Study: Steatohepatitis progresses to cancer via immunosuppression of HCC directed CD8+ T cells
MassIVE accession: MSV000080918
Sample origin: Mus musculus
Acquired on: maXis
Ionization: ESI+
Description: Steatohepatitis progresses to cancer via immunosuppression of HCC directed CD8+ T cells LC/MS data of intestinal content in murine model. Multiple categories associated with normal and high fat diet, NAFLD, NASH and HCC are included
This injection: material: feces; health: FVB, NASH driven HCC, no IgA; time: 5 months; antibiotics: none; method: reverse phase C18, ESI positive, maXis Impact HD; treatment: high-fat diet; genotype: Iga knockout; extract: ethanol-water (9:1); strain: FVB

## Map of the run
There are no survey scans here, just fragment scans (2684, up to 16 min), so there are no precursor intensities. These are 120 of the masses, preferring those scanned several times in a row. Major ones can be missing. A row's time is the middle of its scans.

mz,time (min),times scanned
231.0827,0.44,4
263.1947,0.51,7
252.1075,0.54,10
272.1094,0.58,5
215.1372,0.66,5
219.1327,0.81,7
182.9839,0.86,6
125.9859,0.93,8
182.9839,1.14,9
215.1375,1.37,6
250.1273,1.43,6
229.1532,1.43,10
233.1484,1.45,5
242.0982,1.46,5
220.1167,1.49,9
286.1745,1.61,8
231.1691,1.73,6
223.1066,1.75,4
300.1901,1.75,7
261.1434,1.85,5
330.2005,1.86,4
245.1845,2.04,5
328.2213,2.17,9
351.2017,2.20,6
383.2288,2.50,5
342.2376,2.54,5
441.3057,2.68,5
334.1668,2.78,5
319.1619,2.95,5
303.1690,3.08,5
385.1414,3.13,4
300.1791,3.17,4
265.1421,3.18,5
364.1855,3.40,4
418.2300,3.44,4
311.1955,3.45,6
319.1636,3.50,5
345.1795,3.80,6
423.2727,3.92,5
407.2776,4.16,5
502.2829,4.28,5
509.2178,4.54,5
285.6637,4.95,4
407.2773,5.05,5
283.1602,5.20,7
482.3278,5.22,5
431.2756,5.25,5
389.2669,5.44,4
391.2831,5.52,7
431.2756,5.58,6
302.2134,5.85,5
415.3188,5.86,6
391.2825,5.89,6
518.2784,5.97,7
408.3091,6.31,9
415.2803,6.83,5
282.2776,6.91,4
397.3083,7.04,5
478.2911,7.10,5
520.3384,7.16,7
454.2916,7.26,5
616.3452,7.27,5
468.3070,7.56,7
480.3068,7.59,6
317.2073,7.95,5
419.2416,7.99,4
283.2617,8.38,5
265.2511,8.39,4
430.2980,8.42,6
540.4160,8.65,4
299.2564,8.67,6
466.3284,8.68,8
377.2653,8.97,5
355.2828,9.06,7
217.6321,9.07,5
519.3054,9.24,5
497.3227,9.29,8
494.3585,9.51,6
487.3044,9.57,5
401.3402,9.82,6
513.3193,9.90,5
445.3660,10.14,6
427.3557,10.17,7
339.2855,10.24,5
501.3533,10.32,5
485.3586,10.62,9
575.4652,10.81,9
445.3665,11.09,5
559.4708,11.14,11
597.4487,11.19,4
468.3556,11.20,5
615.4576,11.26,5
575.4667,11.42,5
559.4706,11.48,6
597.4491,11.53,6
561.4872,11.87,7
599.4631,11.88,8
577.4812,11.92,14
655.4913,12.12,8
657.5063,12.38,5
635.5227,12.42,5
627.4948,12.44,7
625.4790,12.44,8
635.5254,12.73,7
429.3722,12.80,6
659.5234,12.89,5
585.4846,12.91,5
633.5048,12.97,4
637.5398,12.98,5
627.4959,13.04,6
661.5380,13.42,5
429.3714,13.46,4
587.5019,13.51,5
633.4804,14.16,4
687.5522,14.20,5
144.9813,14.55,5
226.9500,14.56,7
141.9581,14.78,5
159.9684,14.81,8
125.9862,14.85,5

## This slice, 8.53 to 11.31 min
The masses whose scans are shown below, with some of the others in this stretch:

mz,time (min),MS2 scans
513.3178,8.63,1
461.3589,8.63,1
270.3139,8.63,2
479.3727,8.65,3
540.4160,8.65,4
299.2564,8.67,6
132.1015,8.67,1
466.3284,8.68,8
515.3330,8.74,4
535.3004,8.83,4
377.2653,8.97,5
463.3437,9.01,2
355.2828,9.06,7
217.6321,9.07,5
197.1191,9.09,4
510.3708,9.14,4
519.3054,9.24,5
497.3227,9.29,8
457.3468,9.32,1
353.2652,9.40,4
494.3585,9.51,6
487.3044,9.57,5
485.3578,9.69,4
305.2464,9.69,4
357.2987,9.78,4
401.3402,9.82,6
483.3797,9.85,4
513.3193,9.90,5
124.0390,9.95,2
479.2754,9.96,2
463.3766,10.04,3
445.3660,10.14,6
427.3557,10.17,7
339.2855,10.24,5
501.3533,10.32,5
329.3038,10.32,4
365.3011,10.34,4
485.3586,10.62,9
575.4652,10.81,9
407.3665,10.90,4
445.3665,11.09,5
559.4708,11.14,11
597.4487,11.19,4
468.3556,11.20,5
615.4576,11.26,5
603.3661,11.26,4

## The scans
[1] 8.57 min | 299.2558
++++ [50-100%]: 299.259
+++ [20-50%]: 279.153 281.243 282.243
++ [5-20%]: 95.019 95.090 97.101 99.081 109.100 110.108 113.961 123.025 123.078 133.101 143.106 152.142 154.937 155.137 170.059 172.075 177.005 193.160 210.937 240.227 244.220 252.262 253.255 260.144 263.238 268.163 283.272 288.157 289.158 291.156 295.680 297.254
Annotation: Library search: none. No formula scored well. Small ions: 109.100 C8H13+, 99.081 C6H11O+, 97.101 C7H13+.

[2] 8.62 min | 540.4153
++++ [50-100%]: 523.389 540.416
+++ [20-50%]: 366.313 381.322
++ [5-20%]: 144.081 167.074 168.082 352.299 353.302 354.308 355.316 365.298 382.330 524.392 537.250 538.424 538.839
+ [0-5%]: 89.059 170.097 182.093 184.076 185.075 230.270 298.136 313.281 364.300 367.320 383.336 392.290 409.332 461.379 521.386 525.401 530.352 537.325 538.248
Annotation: Likely formula C33H53N3O3 ([M+H]+, ion C33H54N3O3+). Confidence 0.73.
Fragment ions: 540.416: C33H54N3O3+ precursor; 523.389: C33H51N2O3+; 392.290: C22H38N3O3+; 382.330: C23H44NO3+; 367.320: C23H43O3+; 366.313: C26H40N+; 364.300: C26H38N+; 354.308: C20H40N3O2+; 352.299: C25H38N+; 170.097: C12H12N+; 144.081: C10H10N+

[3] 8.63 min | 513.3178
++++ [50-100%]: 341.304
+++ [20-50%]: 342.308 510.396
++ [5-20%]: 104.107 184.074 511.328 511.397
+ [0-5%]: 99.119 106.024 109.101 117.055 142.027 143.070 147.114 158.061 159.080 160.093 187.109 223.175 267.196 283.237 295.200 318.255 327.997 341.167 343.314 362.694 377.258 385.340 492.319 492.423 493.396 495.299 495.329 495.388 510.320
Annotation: Tentatively the lipid LPG 18:0 (C24H49O9P, [M+H]+). This scan alone may not settle the call. Confidence 0.63.
Fragment ions: 341.304: C21H41O3+

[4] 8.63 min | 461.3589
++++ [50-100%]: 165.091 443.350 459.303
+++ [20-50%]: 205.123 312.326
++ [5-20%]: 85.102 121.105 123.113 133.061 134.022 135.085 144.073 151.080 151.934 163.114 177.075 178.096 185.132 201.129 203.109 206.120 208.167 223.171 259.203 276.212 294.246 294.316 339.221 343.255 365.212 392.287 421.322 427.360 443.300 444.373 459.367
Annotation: Tentative composition C29H49O4+.

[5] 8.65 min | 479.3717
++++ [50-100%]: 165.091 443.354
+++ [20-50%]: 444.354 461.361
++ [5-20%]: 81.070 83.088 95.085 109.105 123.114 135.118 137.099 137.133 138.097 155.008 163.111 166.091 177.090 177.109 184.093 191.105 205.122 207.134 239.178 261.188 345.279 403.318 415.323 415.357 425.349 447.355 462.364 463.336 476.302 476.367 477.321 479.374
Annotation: Composition C29H51O5+; not identified further.

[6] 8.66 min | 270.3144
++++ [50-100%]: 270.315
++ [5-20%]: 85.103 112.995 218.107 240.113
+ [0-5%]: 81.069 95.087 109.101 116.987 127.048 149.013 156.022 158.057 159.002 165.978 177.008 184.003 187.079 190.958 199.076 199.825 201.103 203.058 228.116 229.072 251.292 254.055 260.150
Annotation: Tentative composition C18H40N+.

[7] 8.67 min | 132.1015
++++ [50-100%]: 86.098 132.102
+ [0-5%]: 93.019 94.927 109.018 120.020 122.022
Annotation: Composition C6H14NO2+; not identified further.

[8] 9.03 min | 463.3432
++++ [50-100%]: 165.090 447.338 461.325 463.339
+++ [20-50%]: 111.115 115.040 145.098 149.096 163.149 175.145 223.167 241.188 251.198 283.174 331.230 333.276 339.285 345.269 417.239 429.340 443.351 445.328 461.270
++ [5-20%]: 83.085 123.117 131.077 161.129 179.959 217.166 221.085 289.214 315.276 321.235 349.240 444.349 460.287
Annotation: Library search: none. No formula scored well. Small ions: 149.096 C10H13O+, 123.117 C9H15+, 83.085 C6H11+.

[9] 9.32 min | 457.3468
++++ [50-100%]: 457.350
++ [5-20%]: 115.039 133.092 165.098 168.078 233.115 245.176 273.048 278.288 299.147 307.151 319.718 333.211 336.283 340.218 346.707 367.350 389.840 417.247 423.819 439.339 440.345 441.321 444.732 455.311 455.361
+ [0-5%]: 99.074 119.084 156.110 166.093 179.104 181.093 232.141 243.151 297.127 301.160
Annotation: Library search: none. No formula scored well. Small ions: 119.084 C9H11+, 115.039 C5H7O3+.

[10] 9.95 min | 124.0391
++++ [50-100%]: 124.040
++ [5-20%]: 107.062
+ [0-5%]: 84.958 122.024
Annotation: Composition C6H6NO2+; not identified further. This scan alone may not settle the call.

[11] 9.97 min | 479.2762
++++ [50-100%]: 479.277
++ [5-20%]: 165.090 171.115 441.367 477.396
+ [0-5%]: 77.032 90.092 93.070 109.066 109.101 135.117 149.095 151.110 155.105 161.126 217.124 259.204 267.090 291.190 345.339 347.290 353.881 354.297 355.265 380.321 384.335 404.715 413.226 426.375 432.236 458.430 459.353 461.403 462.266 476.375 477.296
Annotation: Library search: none. No formula scored well. Small ions: 135.117 C10H15+, 109.101 C8H13+, 93.070 C7H9+.

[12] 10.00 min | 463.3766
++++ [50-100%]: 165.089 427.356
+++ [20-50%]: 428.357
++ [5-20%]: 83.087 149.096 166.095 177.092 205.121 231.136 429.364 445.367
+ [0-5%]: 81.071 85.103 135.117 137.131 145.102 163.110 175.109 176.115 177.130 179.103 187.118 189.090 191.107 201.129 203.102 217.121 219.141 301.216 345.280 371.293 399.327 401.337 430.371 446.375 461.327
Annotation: Tentatively Cc1c(C)c2c(c(C)c1O)CCC(C)(CCCC(C)CCCC(C)(O)CCCC(C)(C)O)O2 or a related isomer (C29H50O4, [M+H]+). Confidence 0.51.
Fragment ions: 445.367: C29H49O3+; 427.356: C29H47O2+; 231.136: C15H19O2+; 205.121: C13H17O2+; 191.107: C12H15O2+; 165.089: C10H13O2+; 149.096: C10H13O+
Ranked candidates for C29H50O4 [M+H]+: Cc1c(C)c2c(c(C)c1O)CCC(C)(CCCC(C)CCCC(C)(O)CCCC(C)(C)O)O2, p=0.37; CC1=C(C)C(=O)C(CCC(C)(O)CCCC(C)CCCC(C)CCCC(C)(C)O)=C(C)C1=O, p=0.10; Cc1c(C)c2c(c(C)c1O)CCC(C)(CCCC(C)CC(O)CC(C)CCCC(C)(C)O)O2, p=0.09; Cc1c(C)c2c(c(C)c1O)CC(O)C(C)(CCCC(C)CCCC(C)CCCC(C)CO)O2 (in silico), p=0.04; something else, p=0.40

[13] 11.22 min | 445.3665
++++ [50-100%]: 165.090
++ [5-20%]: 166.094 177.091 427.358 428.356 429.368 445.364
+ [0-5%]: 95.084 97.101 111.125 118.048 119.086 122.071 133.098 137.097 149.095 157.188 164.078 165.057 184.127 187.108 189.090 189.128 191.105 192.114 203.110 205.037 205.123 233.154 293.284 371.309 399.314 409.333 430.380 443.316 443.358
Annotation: Likely formula C29H48O3 ([M+H]+, ion C29H49O3+). Confidence 0.81.
Fragment ions: 445.364: C29H49O3+ precursor; 205.123: C13H17O2+; 177.091: C11H13O2+; 165.090: C10H13O2+; 149.095: C10H13O+
Ranked candidates for C29H48O3 [M+H]+: Cc1c(C)c2c(c(C)c1O)CC(=O)C(C)(CCCC(C)CCCC(C)CCCC(C)C)O2, p=0.04; Cc1c(C)c2c(c(C)c1O)CCC(C)(CCCC(C)CCCC(C)CCCC(C)C=O)O2 (in silico), p=0.03; Cc1c(C)c2c(c(C)c1O)CCC(C)(CCCC(C)CCCC(C)CCCC1(C)CO1)O2 (in silico), p=0.03; something else, p=0.90

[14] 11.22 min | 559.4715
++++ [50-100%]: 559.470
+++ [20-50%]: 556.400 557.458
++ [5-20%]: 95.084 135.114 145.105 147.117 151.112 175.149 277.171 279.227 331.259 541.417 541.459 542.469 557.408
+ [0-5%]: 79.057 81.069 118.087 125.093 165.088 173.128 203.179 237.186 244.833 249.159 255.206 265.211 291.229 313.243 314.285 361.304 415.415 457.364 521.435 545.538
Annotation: Tentative composition C36H63O4+. This scan alone may not settle the call.

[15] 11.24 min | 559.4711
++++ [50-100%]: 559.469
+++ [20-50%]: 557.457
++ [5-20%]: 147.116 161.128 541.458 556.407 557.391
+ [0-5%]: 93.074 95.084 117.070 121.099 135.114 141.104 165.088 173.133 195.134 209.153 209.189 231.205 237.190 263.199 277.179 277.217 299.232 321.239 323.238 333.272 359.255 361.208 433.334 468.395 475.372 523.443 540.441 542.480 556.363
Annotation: Tentative composition C36H63O4+.

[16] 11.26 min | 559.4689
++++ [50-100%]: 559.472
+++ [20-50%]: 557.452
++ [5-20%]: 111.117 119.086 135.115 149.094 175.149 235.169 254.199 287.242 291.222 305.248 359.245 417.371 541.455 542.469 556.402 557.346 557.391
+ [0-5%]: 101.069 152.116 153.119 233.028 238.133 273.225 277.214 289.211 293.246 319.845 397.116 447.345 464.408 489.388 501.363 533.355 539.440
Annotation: Tentative composition C36H63O4+.

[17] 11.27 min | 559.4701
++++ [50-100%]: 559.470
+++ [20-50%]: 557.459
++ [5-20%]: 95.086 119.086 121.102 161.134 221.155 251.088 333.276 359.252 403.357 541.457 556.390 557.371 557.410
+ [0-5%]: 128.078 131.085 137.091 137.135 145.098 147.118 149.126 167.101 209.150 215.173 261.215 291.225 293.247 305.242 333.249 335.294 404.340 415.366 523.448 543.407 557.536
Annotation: Tentative composition C36H63O4+.

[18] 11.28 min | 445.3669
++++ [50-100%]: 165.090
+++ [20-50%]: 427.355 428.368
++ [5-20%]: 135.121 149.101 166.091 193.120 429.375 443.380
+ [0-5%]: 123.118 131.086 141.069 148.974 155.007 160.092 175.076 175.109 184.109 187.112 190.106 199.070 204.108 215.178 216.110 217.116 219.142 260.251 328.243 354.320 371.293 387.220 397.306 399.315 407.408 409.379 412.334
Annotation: Tentative composition C29H49O3+. Confidence 0.62.
Fragment ions: 427.355: C29H47O2+; 165.090: C10H13O2+

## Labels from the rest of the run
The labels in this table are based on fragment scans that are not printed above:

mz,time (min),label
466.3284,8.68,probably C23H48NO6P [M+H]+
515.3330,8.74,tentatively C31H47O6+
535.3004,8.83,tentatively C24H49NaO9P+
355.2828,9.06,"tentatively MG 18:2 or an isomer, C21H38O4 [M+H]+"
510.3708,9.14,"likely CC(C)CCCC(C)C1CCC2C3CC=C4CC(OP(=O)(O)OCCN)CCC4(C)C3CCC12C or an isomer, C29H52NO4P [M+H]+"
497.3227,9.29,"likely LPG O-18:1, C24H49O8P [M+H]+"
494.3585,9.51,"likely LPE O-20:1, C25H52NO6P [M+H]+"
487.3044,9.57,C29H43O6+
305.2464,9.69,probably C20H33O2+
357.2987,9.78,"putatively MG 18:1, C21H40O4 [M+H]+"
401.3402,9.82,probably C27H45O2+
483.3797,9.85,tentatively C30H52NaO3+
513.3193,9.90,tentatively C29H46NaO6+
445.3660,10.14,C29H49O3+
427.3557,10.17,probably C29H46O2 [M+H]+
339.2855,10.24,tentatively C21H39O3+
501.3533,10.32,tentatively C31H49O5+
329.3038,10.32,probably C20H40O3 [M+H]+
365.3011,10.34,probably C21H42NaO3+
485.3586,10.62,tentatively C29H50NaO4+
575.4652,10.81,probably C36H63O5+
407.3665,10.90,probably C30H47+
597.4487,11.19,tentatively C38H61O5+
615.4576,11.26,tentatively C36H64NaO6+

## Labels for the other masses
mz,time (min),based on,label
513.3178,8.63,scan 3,"tentatively LPG 18:0, C24H49O9P [M+H]+"
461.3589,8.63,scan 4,tentatively C29H49O4+
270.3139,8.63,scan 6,tentatively C18H40N+
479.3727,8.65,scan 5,probably C29H51O5+
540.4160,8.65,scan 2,probably C33H53N3O3 [M+H]+
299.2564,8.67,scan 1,unlabelled
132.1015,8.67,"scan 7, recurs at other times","probably C6H14NO2+ (perhaps background, or a peak's tail)"
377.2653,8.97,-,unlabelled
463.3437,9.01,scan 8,unlabelled
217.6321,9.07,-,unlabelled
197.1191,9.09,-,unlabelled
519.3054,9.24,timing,probably [M+Na]+ of the molecule that gives 497.3227 (likely LPG O-18:1)
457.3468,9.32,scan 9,unlabelled
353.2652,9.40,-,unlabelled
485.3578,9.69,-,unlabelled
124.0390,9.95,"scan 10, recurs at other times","probably C6H6NO2+ (perhaps background, or a peak's tail)"
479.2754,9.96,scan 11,unlabelled
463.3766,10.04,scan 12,"tentatively Cc1c(C)c2c(c(C)c1O)CCC(C)(CCCC(C)CCCC(C)(O)CCCC(C)(C)O)O2 or an isomer, C29H50O4 [M+H]+"
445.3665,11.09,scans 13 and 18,probably C29H48O3 [M+H]+
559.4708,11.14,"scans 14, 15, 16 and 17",tentatively C36H63O4+
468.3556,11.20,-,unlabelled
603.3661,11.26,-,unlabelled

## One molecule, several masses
- At 9.29 min, 2 masses probably come from one molecule, likely LPG O-18:1 (C24H49O8P): 497.3227 [M+H]+ and 519.3054 [M+Na]+.